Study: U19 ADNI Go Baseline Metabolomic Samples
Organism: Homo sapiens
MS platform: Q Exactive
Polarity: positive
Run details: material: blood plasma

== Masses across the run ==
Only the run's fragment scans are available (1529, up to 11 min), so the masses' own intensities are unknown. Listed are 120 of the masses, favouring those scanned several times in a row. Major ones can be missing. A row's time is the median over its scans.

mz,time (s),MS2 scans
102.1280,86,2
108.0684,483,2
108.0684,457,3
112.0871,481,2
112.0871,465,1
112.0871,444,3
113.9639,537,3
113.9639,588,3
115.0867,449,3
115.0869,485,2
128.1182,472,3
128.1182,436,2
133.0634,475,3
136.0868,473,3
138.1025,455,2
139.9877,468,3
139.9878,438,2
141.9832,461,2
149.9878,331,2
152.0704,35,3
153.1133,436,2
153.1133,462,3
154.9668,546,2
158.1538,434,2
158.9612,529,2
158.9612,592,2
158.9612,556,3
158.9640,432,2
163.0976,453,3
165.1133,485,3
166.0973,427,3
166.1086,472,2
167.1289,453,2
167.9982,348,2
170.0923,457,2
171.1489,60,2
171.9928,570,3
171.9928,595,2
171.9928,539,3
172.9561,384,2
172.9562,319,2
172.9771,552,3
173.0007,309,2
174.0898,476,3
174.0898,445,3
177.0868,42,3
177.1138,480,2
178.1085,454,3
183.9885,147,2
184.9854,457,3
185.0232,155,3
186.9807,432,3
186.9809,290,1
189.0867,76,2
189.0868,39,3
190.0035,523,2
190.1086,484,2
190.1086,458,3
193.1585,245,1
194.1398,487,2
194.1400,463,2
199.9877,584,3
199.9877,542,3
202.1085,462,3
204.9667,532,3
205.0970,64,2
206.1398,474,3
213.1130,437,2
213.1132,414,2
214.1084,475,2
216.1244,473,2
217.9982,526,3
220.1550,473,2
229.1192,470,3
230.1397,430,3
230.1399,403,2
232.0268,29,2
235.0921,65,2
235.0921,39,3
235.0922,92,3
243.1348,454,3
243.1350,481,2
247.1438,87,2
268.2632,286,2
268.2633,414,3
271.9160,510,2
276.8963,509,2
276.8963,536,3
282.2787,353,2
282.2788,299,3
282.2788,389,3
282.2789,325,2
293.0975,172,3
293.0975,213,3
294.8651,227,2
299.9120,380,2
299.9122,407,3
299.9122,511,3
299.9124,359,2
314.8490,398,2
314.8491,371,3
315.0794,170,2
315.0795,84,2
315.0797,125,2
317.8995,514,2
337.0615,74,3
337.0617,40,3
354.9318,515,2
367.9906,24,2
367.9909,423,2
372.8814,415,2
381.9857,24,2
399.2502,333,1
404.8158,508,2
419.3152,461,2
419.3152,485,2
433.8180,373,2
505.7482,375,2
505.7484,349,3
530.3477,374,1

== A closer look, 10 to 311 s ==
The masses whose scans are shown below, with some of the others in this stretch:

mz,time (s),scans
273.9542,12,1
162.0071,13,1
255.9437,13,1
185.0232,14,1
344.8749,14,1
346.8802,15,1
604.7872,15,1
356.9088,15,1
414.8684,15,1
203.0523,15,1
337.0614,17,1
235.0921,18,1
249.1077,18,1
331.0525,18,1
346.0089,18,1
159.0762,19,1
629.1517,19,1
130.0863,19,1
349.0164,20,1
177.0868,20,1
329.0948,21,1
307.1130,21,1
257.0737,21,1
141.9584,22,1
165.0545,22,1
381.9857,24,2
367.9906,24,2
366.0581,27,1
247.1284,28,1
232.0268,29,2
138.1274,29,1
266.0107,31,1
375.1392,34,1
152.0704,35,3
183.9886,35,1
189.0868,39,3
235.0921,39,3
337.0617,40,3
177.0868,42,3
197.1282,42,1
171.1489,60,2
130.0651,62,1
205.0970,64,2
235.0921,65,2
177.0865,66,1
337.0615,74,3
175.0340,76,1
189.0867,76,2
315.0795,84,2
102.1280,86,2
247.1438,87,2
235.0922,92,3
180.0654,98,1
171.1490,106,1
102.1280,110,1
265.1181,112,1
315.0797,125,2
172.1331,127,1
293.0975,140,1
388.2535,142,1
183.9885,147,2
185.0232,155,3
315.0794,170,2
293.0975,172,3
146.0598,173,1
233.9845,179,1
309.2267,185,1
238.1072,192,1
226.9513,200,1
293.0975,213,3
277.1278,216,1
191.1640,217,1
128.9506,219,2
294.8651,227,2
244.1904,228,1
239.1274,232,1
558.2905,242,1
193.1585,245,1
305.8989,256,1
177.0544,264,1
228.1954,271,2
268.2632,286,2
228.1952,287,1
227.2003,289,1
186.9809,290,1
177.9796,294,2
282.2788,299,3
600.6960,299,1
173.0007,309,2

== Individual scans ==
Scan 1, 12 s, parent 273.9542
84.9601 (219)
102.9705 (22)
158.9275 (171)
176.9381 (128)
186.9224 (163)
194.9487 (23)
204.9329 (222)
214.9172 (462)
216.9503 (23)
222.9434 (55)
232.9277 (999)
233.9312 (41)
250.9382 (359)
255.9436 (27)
Reads as inorganic or metal-containing ion.

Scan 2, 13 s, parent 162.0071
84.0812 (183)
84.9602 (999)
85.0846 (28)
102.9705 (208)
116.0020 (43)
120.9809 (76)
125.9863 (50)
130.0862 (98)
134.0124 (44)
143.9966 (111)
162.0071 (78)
Probably not a sample metabolite as such: calcium adduct ion, CaC3H8NO4+.

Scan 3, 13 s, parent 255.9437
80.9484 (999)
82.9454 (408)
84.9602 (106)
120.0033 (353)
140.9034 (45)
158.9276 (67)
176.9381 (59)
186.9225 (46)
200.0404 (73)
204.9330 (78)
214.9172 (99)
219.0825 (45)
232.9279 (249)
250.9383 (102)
Reads as inorganic or metal-containing ion.

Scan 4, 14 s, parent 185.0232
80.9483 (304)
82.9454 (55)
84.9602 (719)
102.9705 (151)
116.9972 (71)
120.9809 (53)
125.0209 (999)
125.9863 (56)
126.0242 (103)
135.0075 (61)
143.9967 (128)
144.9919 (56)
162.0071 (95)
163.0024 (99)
Reads as inorganic or metal-containing ion. A better scan would help confirm this.

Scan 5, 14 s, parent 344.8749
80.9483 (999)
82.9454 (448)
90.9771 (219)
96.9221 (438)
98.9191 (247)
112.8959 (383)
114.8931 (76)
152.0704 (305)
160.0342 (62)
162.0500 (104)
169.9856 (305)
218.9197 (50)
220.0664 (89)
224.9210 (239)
Reads as inorganic or metal-containing ion.

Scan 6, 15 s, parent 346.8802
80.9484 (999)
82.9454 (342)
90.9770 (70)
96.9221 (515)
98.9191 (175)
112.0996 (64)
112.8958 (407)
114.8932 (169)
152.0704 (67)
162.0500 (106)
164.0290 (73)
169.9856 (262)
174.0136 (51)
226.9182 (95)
Reads as inorganic or metal-containing ion.

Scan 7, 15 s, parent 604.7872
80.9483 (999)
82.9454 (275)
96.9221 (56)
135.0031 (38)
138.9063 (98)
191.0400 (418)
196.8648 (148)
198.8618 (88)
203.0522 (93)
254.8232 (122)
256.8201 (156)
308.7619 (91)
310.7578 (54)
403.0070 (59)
Reads as inorganic or metal-containing ion.

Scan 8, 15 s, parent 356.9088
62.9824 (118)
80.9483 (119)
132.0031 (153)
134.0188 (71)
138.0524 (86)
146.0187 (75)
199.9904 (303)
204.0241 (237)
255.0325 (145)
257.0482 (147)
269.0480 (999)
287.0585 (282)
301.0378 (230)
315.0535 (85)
Reads as inorganic or metal-containing ion. A better scan would help confirm this.

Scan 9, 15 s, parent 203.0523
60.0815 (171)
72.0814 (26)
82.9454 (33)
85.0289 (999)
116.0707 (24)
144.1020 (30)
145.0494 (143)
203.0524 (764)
Best ion formula, uncertain: C6H12NaO6+.
Fragment ions:
  203.0524 = C6H12NaO6+ precursor
  145.0494 = C6H9O4+
  85.0289 = C4H5O2+

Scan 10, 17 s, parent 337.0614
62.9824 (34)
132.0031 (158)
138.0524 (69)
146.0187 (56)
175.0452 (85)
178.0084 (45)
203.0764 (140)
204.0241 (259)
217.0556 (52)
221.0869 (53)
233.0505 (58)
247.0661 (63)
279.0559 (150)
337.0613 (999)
Candidate ion formulas, none certain: C16H14N2NaO3S+ 0.08.

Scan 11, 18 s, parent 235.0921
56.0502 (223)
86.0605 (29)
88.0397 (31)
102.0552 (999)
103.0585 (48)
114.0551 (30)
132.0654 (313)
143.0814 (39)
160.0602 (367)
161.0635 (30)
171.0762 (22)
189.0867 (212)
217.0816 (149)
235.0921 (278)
[M+H]+ of C8H14N2O6, probably Ethylenediaminetriacetic acid, O=C(O)CNCCN(CC(=O)O)CC(=O)O.
Possible structures for C8H14N2O6 [M+H]+ (probability):
  Ethylenediaminetriacetic acid, O=C(O)CNCCN(CC(=O)O)CC(=O)O 0.71
  other 0.29
Fragment ions:
  235.0921 = C8H15N2O6+ precursor
  217.0816 = C8H13N2O5+
  189.0867 = C7H13N2O4+
  160.0602 = C6H10NO4+ from *CCN(CC(=O)O)CC(=O)O
  132.0654 = C5H10NO3+
  102.0552 = C4H8NO2+ from *CCNCC(=O)O
  56.0502 = C3H6N+

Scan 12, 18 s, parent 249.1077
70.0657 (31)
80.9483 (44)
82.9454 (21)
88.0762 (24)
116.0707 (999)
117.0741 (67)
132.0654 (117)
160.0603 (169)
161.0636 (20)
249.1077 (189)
Ion C9H17N2O6+, likely [M+H]+ of C9H16N2O6; structure open.
Possible structures for C9H16N2O6 [M+H]+ (probability):
  2-[2-[bis(carboxymethyl)amino]ethyl-methylamino]acetic acid, CN(CCN(CC(=O)O)CC(=O)O)CC(=O)O 0.49
  CC(NCCN(CC(=O)O)CC(=O)O)C(=O)O (in silico) 0.06
  other 0.45
Fragment ions:
  249.1077 = C9H17N2O6+ precursor
  160.0603 = C6H10NO4+
  132.0654 = C5H10NO3+
  116.0707 = C5H10NO2+

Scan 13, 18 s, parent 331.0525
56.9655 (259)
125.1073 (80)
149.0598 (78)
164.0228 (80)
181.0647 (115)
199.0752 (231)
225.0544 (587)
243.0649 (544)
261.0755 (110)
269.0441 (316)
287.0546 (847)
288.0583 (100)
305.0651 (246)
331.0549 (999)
Low-mass fragments fit 125.1073 C7H13N2+.

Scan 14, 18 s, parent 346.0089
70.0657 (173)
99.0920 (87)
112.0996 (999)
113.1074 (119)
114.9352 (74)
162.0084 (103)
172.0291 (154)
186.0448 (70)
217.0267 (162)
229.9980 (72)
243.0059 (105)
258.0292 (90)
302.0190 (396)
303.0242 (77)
Neutral losses: CO2 to 302.0190. Low-mass fragments fit 113.1074 C6H13N2+, 99.0920 C5H11N2+.

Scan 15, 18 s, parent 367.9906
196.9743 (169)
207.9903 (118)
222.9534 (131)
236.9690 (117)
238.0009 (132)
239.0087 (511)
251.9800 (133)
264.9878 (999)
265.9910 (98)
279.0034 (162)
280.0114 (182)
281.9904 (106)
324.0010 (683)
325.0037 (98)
Reads as metal adduct ion.

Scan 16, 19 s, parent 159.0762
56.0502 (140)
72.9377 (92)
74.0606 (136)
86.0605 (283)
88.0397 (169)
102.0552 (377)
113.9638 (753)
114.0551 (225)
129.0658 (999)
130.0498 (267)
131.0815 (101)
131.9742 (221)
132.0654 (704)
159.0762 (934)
Ion formula C6H11N2O3+; adduct and structure open.
Fragment ions:
  159.0762 = C6H11N2O3+ precursor
  132.0654 = C5H10NO3+
  131.0815 = C5H11N2O2+
  130.0498 = C5H8NO3+
  129.0658 = C5H9N2O2+
  114.0551 = C5H8NO2+
  102.0552 = C4H8NO2+
  88.0397 = C3H6NO2+
  86.0605 = C4H8NO+
  74.0606 = C3H8NO+
  56.0502 = C3H6N+

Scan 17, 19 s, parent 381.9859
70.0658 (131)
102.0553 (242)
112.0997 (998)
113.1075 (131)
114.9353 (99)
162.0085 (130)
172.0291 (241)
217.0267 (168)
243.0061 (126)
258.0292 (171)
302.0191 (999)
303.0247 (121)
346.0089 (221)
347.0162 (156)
Probably not a sample metabolite as such: iron adduct ion, FeC13H12NO9+.

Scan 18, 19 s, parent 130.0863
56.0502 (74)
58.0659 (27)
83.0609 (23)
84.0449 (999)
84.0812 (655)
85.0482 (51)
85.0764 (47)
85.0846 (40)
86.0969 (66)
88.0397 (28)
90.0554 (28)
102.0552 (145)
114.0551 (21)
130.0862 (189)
Tentatively Pipecolic acid, O=C(O)C1CCCCN1 (C6H11NO2, [M+H]+).
Possible structures for C6H11NO2 [M+H]+ (probability):
  Pipecolic acid, O=C(O)C1CCCCN1 0.67
  other 0.33
Fragment ions:
  130.0862 = C6H12NO2+ precursor
  102.0552 = C4H8NO2+
  86.0969 = C5H12N+
  84.0812 = C5H10N+
  84.0449 = C4H6NO+
  56.0502 = C3H6N+

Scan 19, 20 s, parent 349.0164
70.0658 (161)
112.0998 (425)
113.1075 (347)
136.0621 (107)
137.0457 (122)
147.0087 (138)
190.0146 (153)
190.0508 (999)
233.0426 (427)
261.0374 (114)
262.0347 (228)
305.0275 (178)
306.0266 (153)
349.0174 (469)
Neutral losses: CO2 to 305.0275. Low-mass fragments fit 137.0457 C5H5N4O+, 136.0621 C5H6N5+, 113.1075 C6H13N2+.

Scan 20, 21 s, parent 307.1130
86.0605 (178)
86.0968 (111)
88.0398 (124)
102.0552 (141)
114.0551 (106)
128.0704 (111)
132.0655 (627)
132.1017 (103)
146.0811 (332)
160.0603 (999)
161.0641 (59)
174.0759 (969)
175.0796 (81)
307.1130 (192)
Ion C11H19N2O8+, likely [M+H]+ of C11H18N2O8; structure open.
Possible structures for C11H18N2O8 [M+H]+ (probability):
  CC(C(=O)O)N(CCN(CC(=O)O)CC(=O)O)CC(=O)O 0.14
  COC(=O)CN(CCN(CC(=O)O)CC(=O)O)CC(=O)O (in silico) 0.04
  CC(CN(CC(=O)O)CC(=O)O)N(CC(=O)O)CC(=O)O 0.03
  other 0.79
Fragment ions:
  307.1130 = C11H19N2O8+ precursor
  174.0759 = C7H12NO4+
  160.0603 = C6H10NO4+
  146.0811 = C6H12NO3+
  132.1017 = C6H14NO2+
  132.0655 = C5H10NO3+
  128.0704 = C6H10NO2+
  114.0551 = C5H8NO2+
  102.0552 = C4H8NO2+
  88.0398 = C3H6NO2+
  86.0968 = C5H12N+
  86.0605 = C4H8NO+

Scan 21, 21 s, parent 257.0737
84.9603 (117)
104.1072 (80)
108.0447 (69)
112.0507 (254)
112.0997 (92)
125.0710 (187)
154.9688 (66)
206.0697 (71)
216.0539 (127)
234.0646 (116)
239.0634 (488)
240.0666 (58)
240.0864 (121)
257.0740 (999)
Elutes with scan 11, and together they fit one molecule, C8H14N2O6, as [M+H]+ there and [M+Na]+ here. The ion is then C8H14N2NaO6+.

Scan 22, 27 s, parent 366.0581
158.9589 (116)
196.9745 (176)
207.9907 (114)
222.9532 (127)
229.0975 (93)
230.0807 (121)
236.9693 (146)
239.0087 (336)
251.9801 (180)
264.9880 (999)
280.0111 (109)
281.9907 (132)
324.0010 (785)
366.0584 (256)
Reads as metal adduct ion.

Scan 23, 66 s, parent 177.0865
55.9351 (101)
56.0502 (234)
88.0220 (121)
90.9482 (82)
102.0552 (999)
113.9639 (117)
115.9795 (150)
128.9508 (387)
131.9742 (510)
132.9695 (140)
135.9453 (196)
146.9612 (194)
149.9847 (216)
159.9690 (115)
Tentatively Ethylenediaminediacetic acid, O=C(O)CNCCNCC(=O)O (C6H12N2O4, [M+H]+). Much of the strong signal is not assigned to this ion.

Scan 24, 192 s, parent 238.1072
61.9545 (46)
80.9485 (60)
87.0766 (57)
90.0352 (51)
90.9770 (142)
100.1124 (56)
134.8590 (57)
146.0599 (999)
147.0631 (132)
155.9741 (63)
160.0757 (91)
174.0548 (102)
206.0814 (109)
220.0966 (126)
Ion C12H16NO4+, likely [M+H]+ of C12H15NO4; structure open.
Fragment ions:
  220.0966 = C12H14NO3+
  206.0814 = C11H12NO3+
  174.0548 = C10H8NO2+
  160.0757 = C10H10NO+
  146.0599 = C9H8NO+

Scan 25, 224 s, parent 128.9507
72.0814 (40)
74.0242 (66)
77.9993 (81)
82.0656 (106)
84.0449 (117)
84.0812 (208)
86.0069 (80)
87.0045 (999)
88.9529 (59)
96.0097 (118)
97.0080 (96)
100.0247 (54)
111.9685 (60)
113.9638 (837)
Not annotated.

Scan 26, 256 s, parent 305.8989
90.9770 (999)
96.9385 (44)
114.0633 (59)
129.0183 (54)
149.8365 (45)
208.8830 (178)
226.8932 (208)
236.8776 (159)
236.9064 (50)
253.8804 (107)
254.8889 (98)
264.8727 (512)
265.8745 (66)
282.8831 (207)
Reads as inorganic or metal-containing ion.

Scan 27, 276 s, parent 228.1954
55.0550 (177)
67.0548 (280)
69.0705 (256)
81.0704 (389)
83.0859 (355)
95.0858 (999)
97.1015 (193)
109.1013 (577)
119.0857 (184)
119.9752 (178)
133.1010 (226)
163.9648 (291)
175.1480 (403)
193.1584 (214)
Ion formula C13H26NO2+; adduct and structure open.
Fragment ions:
  193.1584 = C13H21O+
  175.1480 = C13H19+
  133.1010 = C10H13+
  119.0857 = C9H11+
  109.1013 = C8H13+
  97.1015 = C7H13+
  95.0858 = C7H11+
  83.0859 = C6H11+
  81.0704 = C6H9+
  69.0705 = C5H9+
  67.0548 = C5H7+
  55.0550 = C4H7+

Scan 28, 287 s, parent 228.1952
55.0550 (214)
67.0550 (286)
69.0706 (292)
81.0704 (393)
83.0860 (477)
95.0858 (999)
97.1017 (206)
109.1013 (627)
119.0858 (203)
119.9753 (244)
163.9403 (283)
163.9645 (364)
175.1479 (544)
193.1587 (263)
Ion formula C13H26NO2+; adduct and structure open.
Fragment ions:
  193.1587 = C13H21O+
  175.1479 = C13H19+
  119.0858 = C9H11+
  109.1013 = C8H13+
  97.1017 = C7H13+
  95.0858 = C7H11+
  83.0860 = C6H11+
  81.0704 = C6H9+
  69.0706 = C5H9+
  67.0550 = C5H7+
  55.0550 = C4H7+

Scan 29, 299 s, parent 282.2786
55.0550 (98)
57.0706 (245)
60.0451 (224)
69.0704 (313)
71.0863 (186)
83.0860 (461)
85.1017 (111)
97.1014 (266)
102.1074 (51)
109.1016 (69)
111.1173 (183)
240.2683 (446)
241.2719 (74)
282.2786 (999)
Ion formula C18H36NO+; adduct and structure open.
Possible structures (probability):
  N-[(E)-hexadec-2-enyl]acetamide, CCCCCCCCCCCCCC=CCNC(C)=O as [M+H]+ 0.44
  N-[(2S,3R)-3-hydroxyhexadecan-2-yl]acetamide, CCCCCCCCCCCCCC(O)C(C)NC(C)=O as [M+H-H2O]+ 0.08
  other 0.48
Fragment ions:
  282.2786 = C18H36NO+ precursor
  240.2683 = C16H34N+
  111.1173 = C8H15+
  109.1016 = C8H13+
  97.1014 = C7H13+
  85.1017 = C6H13+
  83.0860 = C6H11+
  71.0863 = C5H11+
  69.0704 = C5H9+
  60.0451 = C2H6NO+
  57.0706 = C4H9+
  55.0550 = C4H7+

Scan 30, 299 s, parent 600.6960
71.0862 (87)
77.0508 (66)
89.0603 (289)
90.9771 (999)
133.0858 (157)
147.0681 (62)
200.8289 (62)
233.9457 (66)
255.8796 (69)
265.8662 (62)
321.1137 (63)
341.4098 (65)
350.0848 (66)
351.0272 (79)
Low-mass fragments fit 133.0858 C6H13O3+. Often a marker: 133.0858 (polyethylene glycol unit); isomers are possible.

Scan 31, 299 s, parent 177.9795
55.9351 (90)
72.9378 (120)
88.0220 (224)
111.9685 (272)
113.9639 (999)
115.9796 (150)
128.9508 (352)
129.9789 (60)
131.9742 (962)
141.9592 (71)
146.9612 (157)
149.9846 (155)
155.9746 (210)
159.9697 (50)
Reads as inorganic or metal-containing ion.

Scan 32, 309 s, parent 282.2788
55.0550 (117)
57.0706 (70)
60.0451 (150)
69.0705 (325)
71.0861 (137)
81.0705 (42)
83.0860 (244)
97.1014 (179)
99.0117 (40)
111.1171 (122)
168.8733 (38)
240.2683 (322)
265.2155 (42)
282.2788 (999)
Ion formula C18H36NO+; adduct and structure open.
Possible structures (probability):
  N-[(E)-hexadec-2-enyl]acetamide, CCCCCCCCCCCCCC=CCNC(C)=O as [M+H]+ 0.44
  N-[(2S,3R)-3-hydroxyhexadecan-2-yl]acetamide, CCCCCCCCCCCCCC(O)C(C)NC(C)=O as [M+H-H2O]+ 0.08
  other 0.48
Fragment ions:
  282.2788 = C18H36NO+ precursor
  240.2683 = C16H34N+
  111.1171 = C8H15+
  97.1014 = C7H13+
  83.0860 = C6H11+
  81.0705 = C6H9+
  71.0861 = C5H11+
  69.0705 = C5H9+
  60.0451 = C2H6NO+
  57.0706 = C4H9+
  55.0550 = C4H7+

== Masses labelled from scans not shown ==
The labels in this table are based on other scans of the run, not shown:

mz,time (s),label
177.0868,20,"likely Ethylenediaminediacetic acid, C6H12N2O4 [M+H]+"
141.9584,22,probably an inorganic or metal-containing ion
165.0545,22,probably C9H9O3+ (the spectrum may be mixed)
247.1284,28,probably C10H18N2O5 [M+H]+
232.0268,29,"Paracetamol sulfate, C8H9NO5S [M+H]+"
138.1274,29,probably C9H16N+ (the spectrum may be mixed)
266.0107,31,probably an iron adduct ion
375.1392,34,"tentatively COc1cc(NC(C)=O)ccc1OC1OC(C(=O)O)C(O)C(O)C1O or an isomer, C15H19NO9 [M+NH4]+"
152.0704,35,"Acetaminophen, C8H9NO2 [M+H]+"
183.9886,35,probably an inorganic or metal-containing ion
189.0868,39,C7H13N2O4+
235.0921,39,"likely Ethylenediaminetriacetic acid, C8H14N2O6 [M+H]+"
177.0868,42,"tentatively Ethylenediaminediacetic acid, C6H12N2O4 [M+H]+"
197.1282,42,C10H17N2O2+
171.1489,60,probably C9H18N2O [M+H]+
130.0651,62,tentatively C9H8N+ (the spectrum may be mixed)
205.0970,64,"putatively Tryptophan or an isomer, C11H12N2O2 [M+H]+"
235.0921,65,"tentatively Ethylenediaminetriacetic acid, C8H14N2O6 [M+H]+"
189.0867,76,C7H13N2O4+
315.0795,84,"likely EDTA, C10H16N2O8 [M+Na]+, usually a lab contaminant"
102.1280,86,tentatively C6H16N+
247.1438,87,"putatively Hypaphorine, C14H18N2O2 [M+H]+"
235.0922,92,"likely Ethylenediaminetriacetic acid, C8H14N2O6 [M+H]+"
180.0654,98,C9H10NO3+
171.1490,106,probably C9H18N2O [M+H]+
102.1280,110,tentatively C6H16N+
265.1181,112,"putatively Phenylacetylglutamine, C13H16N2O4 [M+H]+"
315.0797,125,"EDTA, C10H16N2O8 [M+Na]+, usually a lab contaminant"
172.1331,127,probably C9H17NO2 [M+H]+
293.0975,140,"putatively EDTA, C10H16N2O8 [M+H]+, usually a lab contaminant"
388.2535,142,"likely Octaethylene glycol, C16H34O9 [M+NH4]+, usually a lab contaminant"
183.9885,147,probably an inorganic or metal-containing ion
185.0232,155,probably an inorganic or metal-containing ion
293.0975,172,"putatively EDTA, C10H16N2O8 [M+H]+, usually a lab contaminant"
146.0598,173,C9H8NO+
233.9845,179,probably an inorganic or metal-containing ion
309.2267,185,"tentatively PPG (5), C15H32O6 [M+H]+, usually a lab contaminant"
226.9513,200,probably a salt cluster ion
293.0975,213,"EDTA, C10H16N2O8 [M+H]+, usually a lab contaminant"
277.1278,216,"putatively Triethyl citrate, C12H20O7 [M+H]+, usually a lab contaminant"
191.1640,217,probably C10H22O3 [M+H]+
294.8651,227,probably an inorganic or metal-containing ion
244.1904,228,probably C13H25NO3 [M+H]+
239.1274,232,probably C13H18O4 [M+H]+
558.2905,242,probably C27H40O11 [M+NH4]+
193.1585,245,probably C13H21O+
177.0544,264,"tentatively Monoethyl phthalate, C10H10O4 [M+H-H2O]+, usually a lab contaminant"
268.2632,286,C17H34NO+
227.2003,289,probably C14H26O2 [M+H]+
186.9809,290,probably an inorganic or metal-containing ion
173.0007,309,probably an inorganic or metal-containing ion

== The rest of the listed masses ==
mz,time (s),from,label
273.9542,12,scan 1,probably an inorganic or metal-containing ion
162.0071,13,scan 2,probably a calcium adduct ion
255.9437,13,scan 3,probably an inorganic or metal-containing ion
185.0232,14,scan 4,probably an inorganic or metal-containing ion
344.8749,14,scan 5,probably an inorganic or metal-containing ion
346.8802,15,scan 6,probably an inorganic or metal-containing ion
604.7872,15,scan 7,probably an inorganic or metal-containing ion
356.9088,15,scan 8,probably an inorganic or metal-containing ion
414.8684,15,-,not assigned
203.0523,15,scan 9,tentatively C6H12NaO6+
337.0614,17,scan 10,not assigned
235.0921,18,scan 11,"likely Ethylenediaminetriacetic acid, C8H14N2O6 [M+H]+"
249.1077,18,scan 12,probably C9H16N2O6 [M+H]+
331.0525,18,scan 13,not assigned
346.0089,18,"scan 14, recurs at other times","not assigned (perhaps background, or a peak's tail)"
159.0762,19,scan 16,C6H11N2O3+
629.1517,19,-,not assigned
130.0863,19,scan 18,"tentatively Pipecolic acid, C6H11NO2 [M+H]+"
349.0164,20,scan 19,not assigned
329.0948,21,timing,probably [M+Na]+ of the molecule that gives 307.1130 (C11H18N2O8)
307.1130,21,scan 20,probably C11H18N2O8 [M+H]+
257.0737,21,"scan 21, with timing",probably [M+Na]+ of the molecule that gives 235.0921 (likely Ethylenediaminetriacetic acid)
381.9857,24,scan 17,probably an iron adduct ion
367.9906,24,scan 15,probably a metal adduct ion
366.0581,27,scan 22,probably a metal adduct ion
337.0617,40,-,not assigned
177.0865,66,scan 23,"tentatively Ethylenediaminediacetic acid, C6H12N2O4 [M+H]+ (the spectrum may be mixed)"
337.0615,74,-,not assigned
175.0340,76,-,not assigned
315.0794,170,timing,"probably [M+Na]+ of the molecule that gives 293.0975 (putatively EDTA), usually a lab contaminant"
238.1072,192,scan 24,probably C12H15NO4 [M+H]+
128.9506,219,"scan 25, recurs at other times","not assigned (perhaps background, or a peak's tail)"
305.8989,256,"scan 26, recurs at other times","probably an inorganic or metal-containing ion (perhaps background, or a peak's tail)"
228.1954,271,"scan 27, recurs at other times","C13H26NO2+ (perhaps background, or a peak's tail)"
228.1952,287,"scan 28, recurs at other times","C13H26NO2+ (perhaps background, or a peak's tail)"
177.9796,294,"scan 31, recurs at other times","probably an inorganic or metal-containing ion (perhaps background, or a peak's tail)"
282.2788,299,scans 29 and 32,C18H36NO+
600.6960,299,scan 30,not assigned

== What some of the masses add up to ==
- At 18 s, 2 masses probably come from one molecule, likely Ethylenediaminetriacetic acid (C8H14N2O6): 235.0921 [M+H]+ and 257.0737 [M+Na]+.
- At 21 s, 2 masses probably come from one molecule, C11H18N2O8: 307.1130 [M+H]+ and 329.0948 [M+Na]+.
- At 172 s, 2 masses probably come from one molecule, putatively EDTA (C10H16N2O8), usually a lab contaminant: 293.0975 [M+H]+ and 315.0794 [M+Na]+.